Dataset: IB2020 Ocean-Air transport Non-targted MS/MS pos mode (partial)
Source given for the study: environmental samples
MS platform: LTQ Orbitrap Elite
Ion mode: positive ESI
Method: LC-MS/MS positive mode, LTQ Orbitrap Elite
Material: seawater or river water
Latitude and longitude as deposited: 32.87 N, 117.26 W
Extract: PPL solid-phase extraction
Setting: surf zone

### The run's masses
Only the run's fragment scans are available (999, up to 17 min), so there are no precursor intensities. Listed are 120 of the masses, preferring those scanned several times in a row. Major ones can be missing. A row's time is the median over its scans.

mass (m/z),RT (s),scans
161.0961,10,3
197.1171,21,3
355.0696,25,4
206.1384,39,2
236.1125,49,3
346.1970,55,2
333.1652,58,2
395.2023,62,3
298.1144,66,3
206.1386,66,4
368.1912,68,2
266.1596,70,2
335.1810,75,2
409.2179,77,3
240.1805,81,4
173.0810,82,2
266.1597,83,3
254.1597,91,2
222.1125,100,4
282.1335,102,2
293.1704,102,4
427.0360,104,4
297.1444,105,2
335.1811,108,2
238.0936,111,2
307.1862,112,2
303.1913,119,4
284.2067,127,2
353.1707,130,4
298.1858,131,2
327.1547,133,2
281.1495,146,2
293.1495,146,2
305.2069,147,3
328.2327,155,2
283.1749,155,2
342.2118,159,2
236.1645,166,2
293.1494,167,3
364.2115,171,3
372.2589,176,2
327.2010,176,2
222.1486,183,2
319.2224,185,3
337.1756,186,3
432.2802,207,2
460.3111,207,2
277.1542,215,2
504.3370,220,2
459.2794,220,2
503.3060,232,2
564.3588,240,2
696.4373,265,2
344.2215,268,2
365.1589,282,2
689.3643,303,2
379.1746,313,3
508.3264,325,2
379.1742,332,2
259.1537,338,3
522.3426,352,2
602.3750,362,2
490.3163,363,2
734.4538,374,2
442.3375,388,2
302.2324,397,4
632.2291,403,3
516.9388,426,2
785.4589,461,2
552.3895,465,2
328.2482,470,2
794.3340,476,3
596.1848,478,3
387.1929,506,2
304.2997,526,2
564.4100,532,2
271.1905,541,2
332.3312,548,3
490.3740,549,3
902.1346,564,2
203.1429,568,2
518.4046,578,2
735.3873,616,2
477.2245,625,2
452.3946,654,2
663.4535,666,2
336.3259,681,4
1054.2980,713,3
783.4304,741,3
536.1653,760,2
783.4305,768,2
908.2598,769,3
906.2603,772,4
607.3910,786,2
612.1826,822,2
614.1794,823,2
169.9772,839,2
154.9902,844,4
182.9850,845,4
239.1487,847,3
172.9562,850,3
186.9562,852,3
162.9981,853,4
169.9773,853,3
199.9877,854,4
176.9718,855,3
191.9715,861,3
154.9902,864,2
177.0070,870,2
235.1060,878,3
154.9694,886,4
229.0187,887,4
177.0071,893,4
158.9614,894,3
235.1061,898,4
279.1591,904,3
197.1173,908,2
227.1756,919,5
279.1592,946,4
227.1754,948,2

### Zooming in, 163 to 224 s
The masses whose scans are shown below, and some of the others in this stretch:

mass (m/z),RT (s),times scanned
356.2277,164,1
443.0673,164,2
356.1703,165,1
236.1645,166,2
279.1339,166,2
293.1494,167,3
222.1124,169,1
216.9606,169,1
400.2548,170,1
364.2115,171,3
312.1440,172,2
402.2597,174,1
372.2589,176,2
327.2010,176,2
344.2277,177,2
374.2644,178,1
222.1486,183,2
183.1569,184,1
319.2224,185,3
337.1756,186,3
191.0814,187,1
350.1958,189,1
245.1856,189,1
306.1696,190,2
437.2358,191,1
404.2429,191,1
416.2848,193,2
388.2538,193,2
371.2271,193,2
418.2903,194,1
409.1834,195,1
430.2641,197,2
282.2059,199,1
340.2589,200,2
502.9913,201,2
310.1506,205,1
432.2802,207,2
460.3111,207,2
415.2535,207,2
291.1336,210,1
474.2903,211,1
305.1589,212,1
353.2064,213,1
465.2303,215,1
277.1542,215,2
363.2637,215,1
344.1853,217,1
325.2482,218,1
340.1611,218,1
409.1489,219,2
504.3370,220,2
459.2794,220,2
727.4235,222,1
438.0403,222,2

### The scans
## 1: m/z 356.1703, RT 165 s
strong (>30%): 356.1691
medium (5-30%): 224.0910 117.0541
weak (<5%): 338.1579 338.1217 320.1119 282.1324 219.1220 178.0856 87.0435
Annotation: Likely formula C17H25NO7 ([M+H]+, ion C17H26NO7+).
Peaks:
- 87.0435 C4H7O2+
- 117.0541 C5H9O3+
- 178.0856 C10H12NO2+
- 219.1220 C10H19O5+
- 224.0910 C11H14NO4+
- 282.1324 C14H20NO5+ (C3H6O2 lost)
- 338.1579 C17H24NO6+ (H2O lost)
- 356.1691 C17H26NO7+ (precursor)

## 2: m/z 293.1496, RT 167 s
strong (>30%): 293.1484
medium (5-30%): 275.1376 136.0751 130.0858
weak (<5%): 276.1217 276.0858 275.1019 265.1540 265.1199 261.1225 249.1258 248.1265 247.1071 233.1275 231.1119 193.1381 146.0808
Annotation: Tentative composition C15H21N2O4+.
Peaks:
- 130.0858 C6H12NO2+
- 136.0751 C8H10NO+
- 146.0808 C6H12NO3+
- 231.1119 C13H15N2O2+ (C2H6O2 lost)
- 233.1275 C13H17N2O2+ (C2H4O2 lost)
- 247.1071 C13H15N2O3+ (C2H6O lost)
- 248.1265 C14H18NO3+ (CH3NO lost)
- 261.1225 C14H17N2O3+ (CH4O lost)
- 265.1540 C14H21N2O3+ (CO lost)
- 275.1376 C15H19N2O3+ (H2O lost)
- 276.1217 C15H18NO4+ (NH3 lost)
- 293.1484 C15H21N2O4+ (precursor)

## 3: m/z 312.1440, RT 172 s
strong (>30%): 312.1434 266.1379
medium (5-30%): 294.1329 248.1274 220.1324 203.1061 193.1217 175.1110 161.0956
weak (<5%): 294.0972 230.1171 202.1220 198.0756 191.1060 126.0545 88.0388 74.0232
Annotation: [M+H]+, C15H21NO6, CC(=CC=CC(C)C(=O)O)C1CNC(C(=O)O)C1CC(=O)O, 3-Pyrrolidineacetic acid, 2-carboxy-4-[(1Z,3E,5R)-5-carboxy-1-methyl-1,3-hexadien-1-yl]-, (2S,3S,4S)- [level 2]. (Organic acids and derivatives > Carboxylic acids and derivatives).
Peaks:
- 74.0232 C2H4NO2+
- 88.0388 C3H6NO2+
- 126.0545 C6H8NO2+
- 161.0956 C11H13O+
- 175.1110 C12H15O+
- 191.1060 C12H15O2+
- 193.1217 C12H17O2+
- 198.0756 C9H12NO4+
- 202.1220 C13H16NO+
- 203.1061 C13H15O2+
- 220.1324 C13H18NO2+ (C2H4O4 lost)
- 230.1171 C14H16NO2+
- 248.1274 C14H18NO3+ (CH2O2 + H2O lost)
- 266.1379 C14H20NO4+ (CH2O2 lost)
- 294.1329 C15H20NO5+ (H2O lost)
- 312.1434 C15H22NO6+ (precursor)

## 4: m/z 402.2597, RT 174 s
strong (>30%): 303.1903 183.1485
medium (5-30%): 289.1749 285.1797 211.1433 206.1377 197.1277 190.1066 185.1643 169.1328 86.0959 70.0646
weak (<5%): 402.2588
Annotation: Likely formula C19H35N3O6 ([M+H]+, ion C19H36N3O6+). Class: Polypeptides.
Peaks:
- 70.0646 C4H8N+
- 86.0959 C5H12N+
- 169.1328 C9H17N2O+
- 183.1485 C10H19N2O+
- 185.1643 C10H21N2O+
- 190.1066 C8H16NO4+
- 197.1277 C10H17N2O2+
- 206.1377 C9H20NO4+
- 211.1433 C11H19N2O2+
- 285.1797 C14H25N2O4+
- 289.1749 C13H25N2O5+
- 303.1903 C14H27N2O5+ (C5H9NO lost)
- 402.2588 C19H36N3O6+ (precursor)

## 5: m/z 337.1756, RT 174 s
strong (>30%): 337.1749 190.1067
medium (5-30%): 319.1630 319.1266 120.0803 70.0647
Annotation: Likely formula C17H24N2O5 ([M+H]+, ion C17H25N2O5+). Class: Carboxylic acids and derivatives.
Peaks:
- 70.0647 C4H8N+
- 120.0803 C8H10N+
- 190.1067 C8H16NO4+
- 319.1630 C17H23N2O4+ (H2O lost)
- 337.1749 C17H25N2O5+ (precursor)
Possible structures for C17H24N2O5 [M+H]+ (probability):
- NC(Cc1ccccc1)C(=O)N1CCCC1C(=O)OCC(O)CO (in silico) (0.23)
- something else (0.77)

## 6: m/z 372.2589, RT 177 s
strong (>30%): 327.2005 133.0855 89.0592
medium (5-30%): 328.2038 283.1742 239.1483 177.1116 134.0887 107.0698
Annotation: Likely formula C16H34O8 ([M+NH4]+, ion C16H38NO8+). Class: Organooxygen compounds.
Peaks:
- 89.0592 C4H9O2+
- 107.0698 C4H11O3+
- 133.0855 C6H13O3+
- 177.1116 C8H17O4+
- 239.1483 C10H23O6+
- 283.1742 C12H27O7+ (C4H11NO lost)
- 327.2005 C14H31O8+ (C2H7N lost)

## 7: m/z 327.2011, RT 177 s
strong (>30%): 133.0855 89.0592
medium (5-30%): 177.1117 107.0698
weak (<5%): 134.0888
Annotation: Ion formula C14H31O8+; adduct and structure open. Class: Organooxygen compounds.
Peaks:
- 89.0592 C4H9O2+
- 107.0698 C4H11O3+
- 133.0855 C6H13O3+
- 177.1117 C8H17O4+

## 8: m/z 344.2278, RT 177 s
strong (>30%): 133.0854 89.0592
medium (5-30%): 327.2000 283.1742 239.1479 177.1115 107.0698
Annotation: [M+NH4]+ of C14H30O8: heptaethylene glycol, OCCOCCOCCOCCOCCOCCOCCO. Class: Organooxygen compounds.
Peaks:
- 89.0592 C4H9O2+
- 107.0698 C4H11O3+
- 133.0854 C6H13O3+
- 177.1115 C8H17O4+
- 239.1479 C10H23O6+
- 283.1742 C12H27O7+ (C2H7NO lost)
- 327.2000 C14H31O8+ (NH3 lost)
Possible structures for C14H30O8 [M+NH4]+ (probability):
- heptaethylene glycol, OCCOCCOCCOCCOCCOCCOCCO (0.96)
- something else (0.04)

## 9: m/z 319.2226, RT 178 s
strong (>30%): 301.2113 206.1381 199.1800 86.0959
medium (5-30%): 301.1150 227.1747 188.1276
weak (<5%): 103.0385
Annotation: Likely formula C15H30N2O5 ([M+H]+, ion C15H31N2O5+). Class: Carboxylic acids and derivatives.
Peaks:
- 86.0959 C5H12N+
- 103.0385 C4H7O3+
- 188.1276 C9H18NO3+
- 199.1800 C11H23N2O+
- 206.1381 C9H20NO4+
- 227.1747 C12H23N2O2+ (C3H8O3 lost)
- 301.2113 C15H29N2O4+ (H2O lost)

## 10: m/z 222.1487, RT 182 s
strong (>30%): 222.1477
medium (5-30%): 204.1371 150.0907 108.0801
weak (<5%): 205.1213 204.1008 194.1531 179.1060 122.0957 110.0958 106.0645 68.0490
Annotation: Ion formula C13H20NO2+; adduct and structure open.
Peaks:
- 68.0490 C4H6N+
- 106.0645 C7H8N+
- 108.0801 C7H10N+
- 110.0958 C7H12N+
- 122.0957 C8H12N+
- 150.0907 C9H12NO+ (C4H8O lost)
- 179.1060 C11H15O2+ (C2H5N lost)
- 194.1531 C12H20NO+ (CO lost)
- 204.1371 C13H18NO+ (H2O lost)
- 205.1213 C13H17O2+ (NH3 lost)
- 222.1477 C13H20NO2+ (precursor)

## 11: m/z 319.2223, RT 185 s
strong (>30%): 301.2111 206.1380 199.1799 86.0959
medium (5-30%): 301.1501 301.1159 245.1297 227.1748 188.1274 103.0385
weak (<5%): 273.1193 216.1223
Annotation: Likely formula C15H30N2O5 ([M+H]+, ion C15H31N2O5+). Class: Carboxylic acids and derivatives.
Peaks:
- 86.0959 C5H12N+
- 103.0385 C4H7O3+
- 188.1274 C9H18NO3+
- 199.1799 C11H23N2O+
- 206.1380 C9H20NO4+
- 216.1223 C10H18NO4+
- 227.1748 C12H23N2O2+ (C3H8O3 lost)
- 301.2111 C15H29N2O4+ (H2O lost)

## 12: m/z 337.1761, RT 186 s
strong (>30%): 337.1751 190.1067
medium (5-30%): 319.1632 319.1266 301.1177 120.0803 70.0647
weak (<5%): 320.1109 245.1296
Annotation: Likely formula C17H24N2O5 ([M+H]+, ion C17H25N2O5+). Class: Carboxylic acids and derivatives.
Peaks:
- 70.0647 C4H8N+
- 120.0803 C8H10N+
- 190.1067 C8H16NO4+
- 319.1632 C17H23N2O4+ (H2O lost)
- 337.1751 C17H25N2O5+ (precursor)
Possible structures for C17H24N2O5 [M+H]+ (probability):
- NC(Cc1ccccc1)C(=O)N1CCCC1C(=O)OCC(O)CO (in silico) (0.23)
- something else (0.77)

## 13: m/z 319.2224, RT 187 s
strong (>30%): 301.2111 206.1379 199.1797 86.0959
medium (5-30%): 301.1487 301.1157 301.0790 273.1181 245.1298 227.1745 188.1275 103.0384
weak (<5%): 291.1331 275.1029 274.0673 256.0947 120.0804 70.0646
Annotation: Likely formula C15H30N2O5 ([M+H]+, ion C15H31N2O5+). Class: Carboxylic acids and derivatives.
Peaks:
- 70.0646 C4H8N+
- 86.0959 C5H12N+
- 103.0384 C4H7O3+
- 120.0804 C8H10N+
- 188.1275 C9H18NO3+
- 199.1797 C11H23N2O+
- 206.1379 C9H20NO4+
- 227.1745 C12H23N2O2+ (C3H8O3 lost)
- 301.2111 C15H29N2O4+ (H2O lost)

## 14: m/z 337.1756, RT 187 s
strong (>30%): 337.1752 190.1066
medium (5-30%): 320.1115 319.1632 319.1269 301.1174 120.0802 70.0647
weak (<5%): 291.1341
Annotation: Likely formula C17H24N2O5 ([M+H]+, ion C17H25N2O5+). Class: Carboxylic acids and derivatives.
Peaks:
- 70.0647 C4H8N+
- 120.0802 C8H10N+
- 190.1066 C8H16NO4+
- 319.1632 C17H23N2O4+ (H2O lost)
- 337.1752 C17H25N2O5+ (precursor)
Possible structures for C17H24N2O5 [M+H]+ (probability):
- NC(Cc1ccccc1)C(=O)N1CCCC1C(=O)OCC(O)CO (in silico) (0.23)
- something else (0.77)

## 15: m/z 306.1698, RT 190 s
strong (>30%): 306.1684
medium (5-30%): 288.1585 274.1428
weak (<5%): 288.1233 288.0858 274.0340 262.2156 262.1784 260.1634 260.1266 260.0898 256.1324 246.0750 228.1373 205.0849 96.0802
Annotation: Likely formula C17H23NO4 ([M+H]+, ion C17H24NO4+).
Peaks:
- 96.0802 C6H10N+
- 205.0849 C12H13O3+
- 228.1373 C15H18NO+ (C2H6O3 lost)
- 256.1324 C16H18NO2+
- 260.1266 C15H18NO3+ (C2H6O lost)
- 260.1634 C16H22NO2+ (CH2O2 lost)
- 262.1784 C16H24NO2+ (CO2 lost)
- 274.1428 C16H20NO3+ (CH4O lost)
- 288.1585 C17H22NO3+ (H2O lost)
- 306.1684 C17H24NO4+ (precursor)
Possible structures for C17H23NO4 [M+H]+ (probability):
- COC1CC=C2CCN3CCCC4(O)COC(=O)C=C4C23C1 (0.21)
- COC1CC=C2CCN3CCCC4(CO)OC(=O)C=C4C23C1 (0.06)
- CCC1=CC2CC3(OC(=O)C=C13)C1CCC(C(OC)OC)N21 (0.04)
- COC(=O)CCC1CC2=CC(=O)OC23CC1N1CCCCC13 (in silico) (0.03)
- something else (0.66)

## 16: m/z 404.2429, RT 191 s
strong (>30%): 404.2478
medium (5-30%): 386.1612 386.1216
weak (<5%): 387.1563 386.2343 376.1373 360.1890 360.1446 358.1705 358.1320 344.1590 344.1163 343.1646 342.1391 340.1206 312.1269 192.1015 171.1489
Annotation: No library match. No confident formula. By mass alone: 171.1489 C9H19N2O+.

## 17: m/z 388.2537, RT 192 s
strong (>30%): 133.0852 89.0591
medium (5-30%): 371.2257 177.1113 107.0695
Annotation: [M+NH4]+ of C16H34O9: Octaethylene glycol, OCCOCCOCCOCCOCCOCCOCCOCCO. Class: Organooxygen compounds.
Peaks:
- 89.0591 C4H9O2+
- 107.0695 C4H11O3+
- 133.0852 C6H13O3+
- 177.1113 C8H17O4+
- 371.2257 C16H35O9+ (NH3 lost)
Possible structures for C16H34O9 [M+NH4]+ (probability):
- Octaethylene glycol, OCCOCCOCCOCCOCCOCCOCCOCCO (0.90)
- something else (0.10)

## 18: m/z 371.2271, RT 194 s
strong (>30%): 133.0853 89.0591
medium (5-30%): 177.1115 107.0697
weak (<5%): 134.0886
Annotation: Appears at about the same time as scan 17, and the two masses fit one molecule, C16H34O9, as [M+NH4]+ there and [M+H]+ here. So this ion is probably C16H35O9+.
Peaks:
- 89.0591 C4H9O2+
- 107.0697 C4H11O3+
- 133.0853 C6H13O3+
- 177.1115 C8H17O4+

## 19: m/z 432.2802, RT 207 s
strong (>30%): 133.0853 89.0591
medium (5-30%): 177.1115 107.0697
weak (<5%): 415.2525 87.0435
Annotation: Likely Nonaethylene glycol, OCCOCCOCCOCCOCCOCCOCCOCCOCCO (C18H38O10, [M+NH4]+). Class: Organooxygen compounds.
Peaks:
- 87.0435 C4H7O2+
- 89.0591 C4H9O2+
- 107.0697 C4H11O3+
- 133.0853 C6H13O3+
- 177.1115 C8H17O4+
- 415.2525 C18H39O10+ (NH3 lost)
Possible structures for C18H38O10 [M+NH4]+ (probability):
- Nonaethylene glycol, OCCOCCOCCOCCOCCOCCOCCOCCOCCO (0.88)
- something else (0.12)

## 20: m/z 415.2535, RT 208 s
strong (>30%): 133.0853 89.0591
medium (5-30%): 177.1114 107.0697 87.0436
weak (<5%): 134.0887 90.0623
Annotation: Appears at about the same time as scan 19, and the two masses fit one molecule, C18H38O10, as [M+NH4]+ there and [M+H]+ here. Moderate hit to Nonaethylene glycol, OCCOCCOCCOCCOCCOCCOCCOCCOCCO; C18H38O10 as [M+H]+. The formula is firmer than the structure. Class: Organic oxygen compounds > Organooxygen compounds.
Peaks:
- 87.0436 C4H7O2+
- 89.0591 C4H9O2+
- 107.0697 C4H11O3+
- 133.0853 C6H13O3+
- 177.1114 C8H17O4+

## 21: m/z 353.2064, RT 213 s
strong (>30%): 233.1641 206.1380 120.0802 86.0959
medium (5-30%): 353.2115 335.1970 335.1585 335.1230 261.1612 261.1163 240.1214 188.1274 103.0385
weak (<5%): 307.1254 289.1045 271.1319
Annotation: Likely formula C18H28N2O5 ([M+H]+, ion C18H29N2O5+). Class: Carboxylic acids and derivatives.
Peaks:
- 86.0959 C5H12N+
- 103.0385 C4H7O3+
- 120.0802 C8H10N+
- 188.1274 C9H18NO3+
- 206.1380 C9H20NO4+
- 233.1641 C14H21N2O+
- 240.1214 C12H18NO4+
- 271.1319 C17H19O3+

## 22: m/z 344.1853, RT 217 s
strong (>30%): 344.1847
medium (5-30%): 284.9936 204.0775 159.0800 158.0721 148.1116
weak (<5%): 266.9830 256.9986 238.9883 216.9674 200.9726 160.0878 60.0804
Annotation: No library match. No confident formula. By mass alone: 148.1116 C10H14N+, 60.0804 C3H10N+.

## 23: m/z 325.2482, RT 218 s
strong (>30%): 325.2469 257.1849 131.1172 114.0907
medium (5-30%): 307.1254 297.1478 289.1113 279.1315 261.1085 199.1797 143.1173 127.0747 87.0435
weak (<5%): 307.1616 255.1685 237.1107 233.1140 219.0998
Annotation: Likely formula C18H32N2O3 ([M+H]+, ion C18H33N2O3+).
Peaks:
- 87.0435 C4H7O2+
- 114.0907 C6H12NO+
- 127.0747 C7H11O2+
- 131.1172 C6H15N2O+
- 143.1173 C7H15N2O+
- 199.1797 C11H23N2O+
- 255.1685 C13H23N2O3+ (C5H10 lost)
- 257.1849 C13H25N2O3+ (C5H8 lost)
- 325.2469 C18H33N2O3+ (precursor)

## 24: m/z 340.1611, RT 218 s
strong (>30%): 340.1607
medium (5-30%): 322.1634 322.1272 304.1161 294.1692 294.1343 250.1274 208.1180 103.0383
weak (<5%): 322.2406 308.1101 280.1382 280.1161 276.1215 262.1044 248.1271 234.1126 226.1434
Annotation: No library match. No confident formula. Neutral losses: C2H4O2 to 280.1382, C5H8O4 to 208.1180. By mass alone: 103.0383 C4H7O3+.

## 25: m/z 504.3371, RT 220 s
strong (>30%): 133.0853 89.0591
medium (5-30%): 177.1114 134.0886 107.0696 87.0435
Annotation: Tentatively CCOCCOCCOCCOCCOCCOCCOCCOCCOCCOCCO (C22H46O11, [M+NH4]+). Class: Organooxygen compounds.
Peaks:
- 87.0435 C4H7O2+
- 89.0591 C4H9O2+
- 107.0696 C4H11O3+
- 133.0853 C6H13O3+
- 177.1114 C8H17O4+
Possible structures for C22H46O11 [M+NH4]+ (probability):
- CCOCCOCCOCCOCCOCCOCCOCCOCCOCCOCCO (0.64)
- OCCOCCOCCOCCOCCCCOCCOCCOCCOCCOCCO (0.03)
- something else (0.33)

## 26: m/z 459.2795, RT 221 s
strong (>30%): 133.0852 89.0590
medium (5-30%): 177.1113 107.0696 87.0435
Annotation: Likely decaethylene glycol, OCCOCCOCCOCCOCCOCCOCCOCCOCCOCCO (C20H42O11, [M+H]+). Class: Organooxygen compounds.
Peaks:
- 87.0435 C4H7O2+
- 89.0590 C4H9O2+
- 107.0696 C4H11O3+
- 133.0852 C6H13O3+
- 177.1113 C8H17O4+
Possible structures for C20H42O11 [M+H]+ (probability):
- decaethylene glycol, OCCOCCOCCOCCOCCOCCOCCOCCOCCOCCO (0.70)
- something else (0.30)

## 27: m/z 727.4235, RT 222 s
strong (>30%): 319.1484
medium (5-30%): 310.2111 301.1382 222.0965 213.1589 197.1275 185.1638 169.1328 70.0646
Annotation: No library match. Tentative formulas, best first: C34H59N6O11+ 0.09. By mass alone: 169.1328 C9H17N2O+, 70.0646 C4H8N+.

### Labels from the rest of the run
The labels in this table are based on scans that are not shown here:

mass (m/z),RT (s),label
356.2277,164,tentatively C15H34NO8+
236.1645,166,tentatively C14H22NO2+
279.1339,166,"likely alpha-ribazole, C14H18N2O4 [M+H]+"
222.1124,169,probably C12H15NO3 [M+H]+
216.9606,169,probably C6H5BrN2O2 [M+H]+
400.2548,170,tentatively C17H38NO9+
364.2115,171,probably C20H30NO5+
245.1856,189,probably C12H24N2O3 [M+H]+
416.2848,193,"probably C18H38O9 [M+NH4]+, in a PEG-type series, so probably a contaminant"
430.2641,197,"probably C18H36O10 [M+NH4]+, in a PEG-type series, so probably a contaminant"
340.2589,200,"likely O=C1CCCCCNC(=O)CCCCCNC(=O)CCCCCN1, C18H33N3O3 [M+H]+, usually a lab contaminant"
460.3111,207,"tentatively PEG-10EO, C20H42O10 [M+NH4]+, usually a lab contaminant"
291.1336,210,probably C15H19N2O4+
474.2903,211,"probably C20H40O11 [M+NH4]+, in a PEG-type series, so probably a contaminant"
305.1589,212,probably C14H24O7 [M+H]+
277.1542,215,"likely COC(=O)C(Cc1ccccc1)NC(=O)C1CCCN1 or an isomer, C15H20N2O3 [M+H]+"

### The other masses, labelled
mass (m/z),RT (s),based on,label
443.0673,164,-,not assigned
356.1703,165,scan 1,probably C17H25NO7 [M+H]+
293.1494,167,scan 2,tentatively C15H21N2O4+
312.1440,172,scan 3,"putatively 3-Pyrrolidineacetic acid, 2-carboxy-4-[(1Z,3E,5R)-5-carboxy-1-methyl-1,3-hexadien-1-yl]-, (2S,3S,4S)-, C15H21NO6 [M+H]+"
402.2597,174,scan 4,probably C19H35N3O6 [M+H]+
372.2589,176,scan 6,"probably C16H34O8 [M+NH4]+, in a PEG-type series, so probably a contaminant"
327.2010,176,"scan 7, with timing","probably [M+H]+ of the molecule that gives 344.2277 (heptaethylene glycol), usually a lab contaminant"
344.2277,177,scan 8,"heptaethylene glycol, C14H30O8 [M+NH4]+, usually a lab contaminant"
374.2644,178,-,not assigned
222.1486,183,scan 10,C13H20NO2+
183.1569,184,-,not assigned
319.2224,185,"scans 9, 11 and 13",probably C15H30N2O5 [M+H]+
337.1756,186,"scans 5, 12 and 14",probably C17H24N2O5 [M+H]+
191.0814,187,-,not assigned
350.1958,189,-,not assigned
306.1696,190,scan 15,probably C17H23NO4 [M+H]+
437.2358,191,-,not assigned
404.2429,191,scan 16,not assigned
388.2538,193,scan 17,"Octaethylene glycol, C16H34O9 [M+NH4]+, usually a lab contaminant"
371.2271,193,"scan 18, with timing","probably [M+H]+ of the molecule that gives 388.2538 (Octaethylene glycol), usually a lab contaminant"
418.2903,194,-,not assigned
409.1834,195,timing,"probably [M+K]+ of the molecule that gives 388.2538 (Octaethylene glycol), usually a lab contaminant"
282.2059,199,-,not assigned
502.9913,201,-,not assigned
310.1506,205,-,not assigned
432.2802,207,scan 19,"likely Nonaethylene glycol, C18H38O10 [M+NH4]+, usually a lab contaminant"
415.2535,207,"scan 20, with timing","probably [M+H]+ of the molecule that gives 432.2802 (likely Nonaethylene glycol), usually a lab contaminant"
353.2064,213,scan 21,probably C18H28N2O5 [M+H]+
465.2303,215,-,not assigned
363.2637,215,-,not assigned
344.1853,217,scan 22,not assigned
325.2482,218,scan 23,probably C18H32N2O3 [M+H]+
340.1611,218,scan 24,not assigned
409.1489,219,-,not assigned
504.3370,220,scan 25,"tentatively CCOCCOCCOCCOCCOCCOCCOCCOCCOCCOCCO, C22H46O11 [M+NH4]+, usually a lab contaminant"
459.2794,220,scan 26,"likely decaethylene glycol, C20H42O11 [M+H]+, usually a lab contaminant"
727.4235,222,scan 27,not assigned
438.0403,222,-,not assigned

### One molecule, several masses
- At 177 s, 2 masses probably come from one molecule, heptaethylene glycol (C14H30O8), usually a lab contaminant: 344.2277 [M+NH4]+ and 327.2010 [M+H]+.
- At 193 s, 3 masses probably come from one molecule, Octaethylene glycol (C16H34O9), usually a lab contaminant: 388.2538 [M+NH4]+, 371.2271 [M+H]+ and 409.1834 [M+K]+.
- At 207 s, 2 masses probably come from one molecule, likely Nonaethylene glycol (C18H38O10), usually a lab contaminant: 432.2802 [M+NH4]+ and 415.2535 [M+H]+.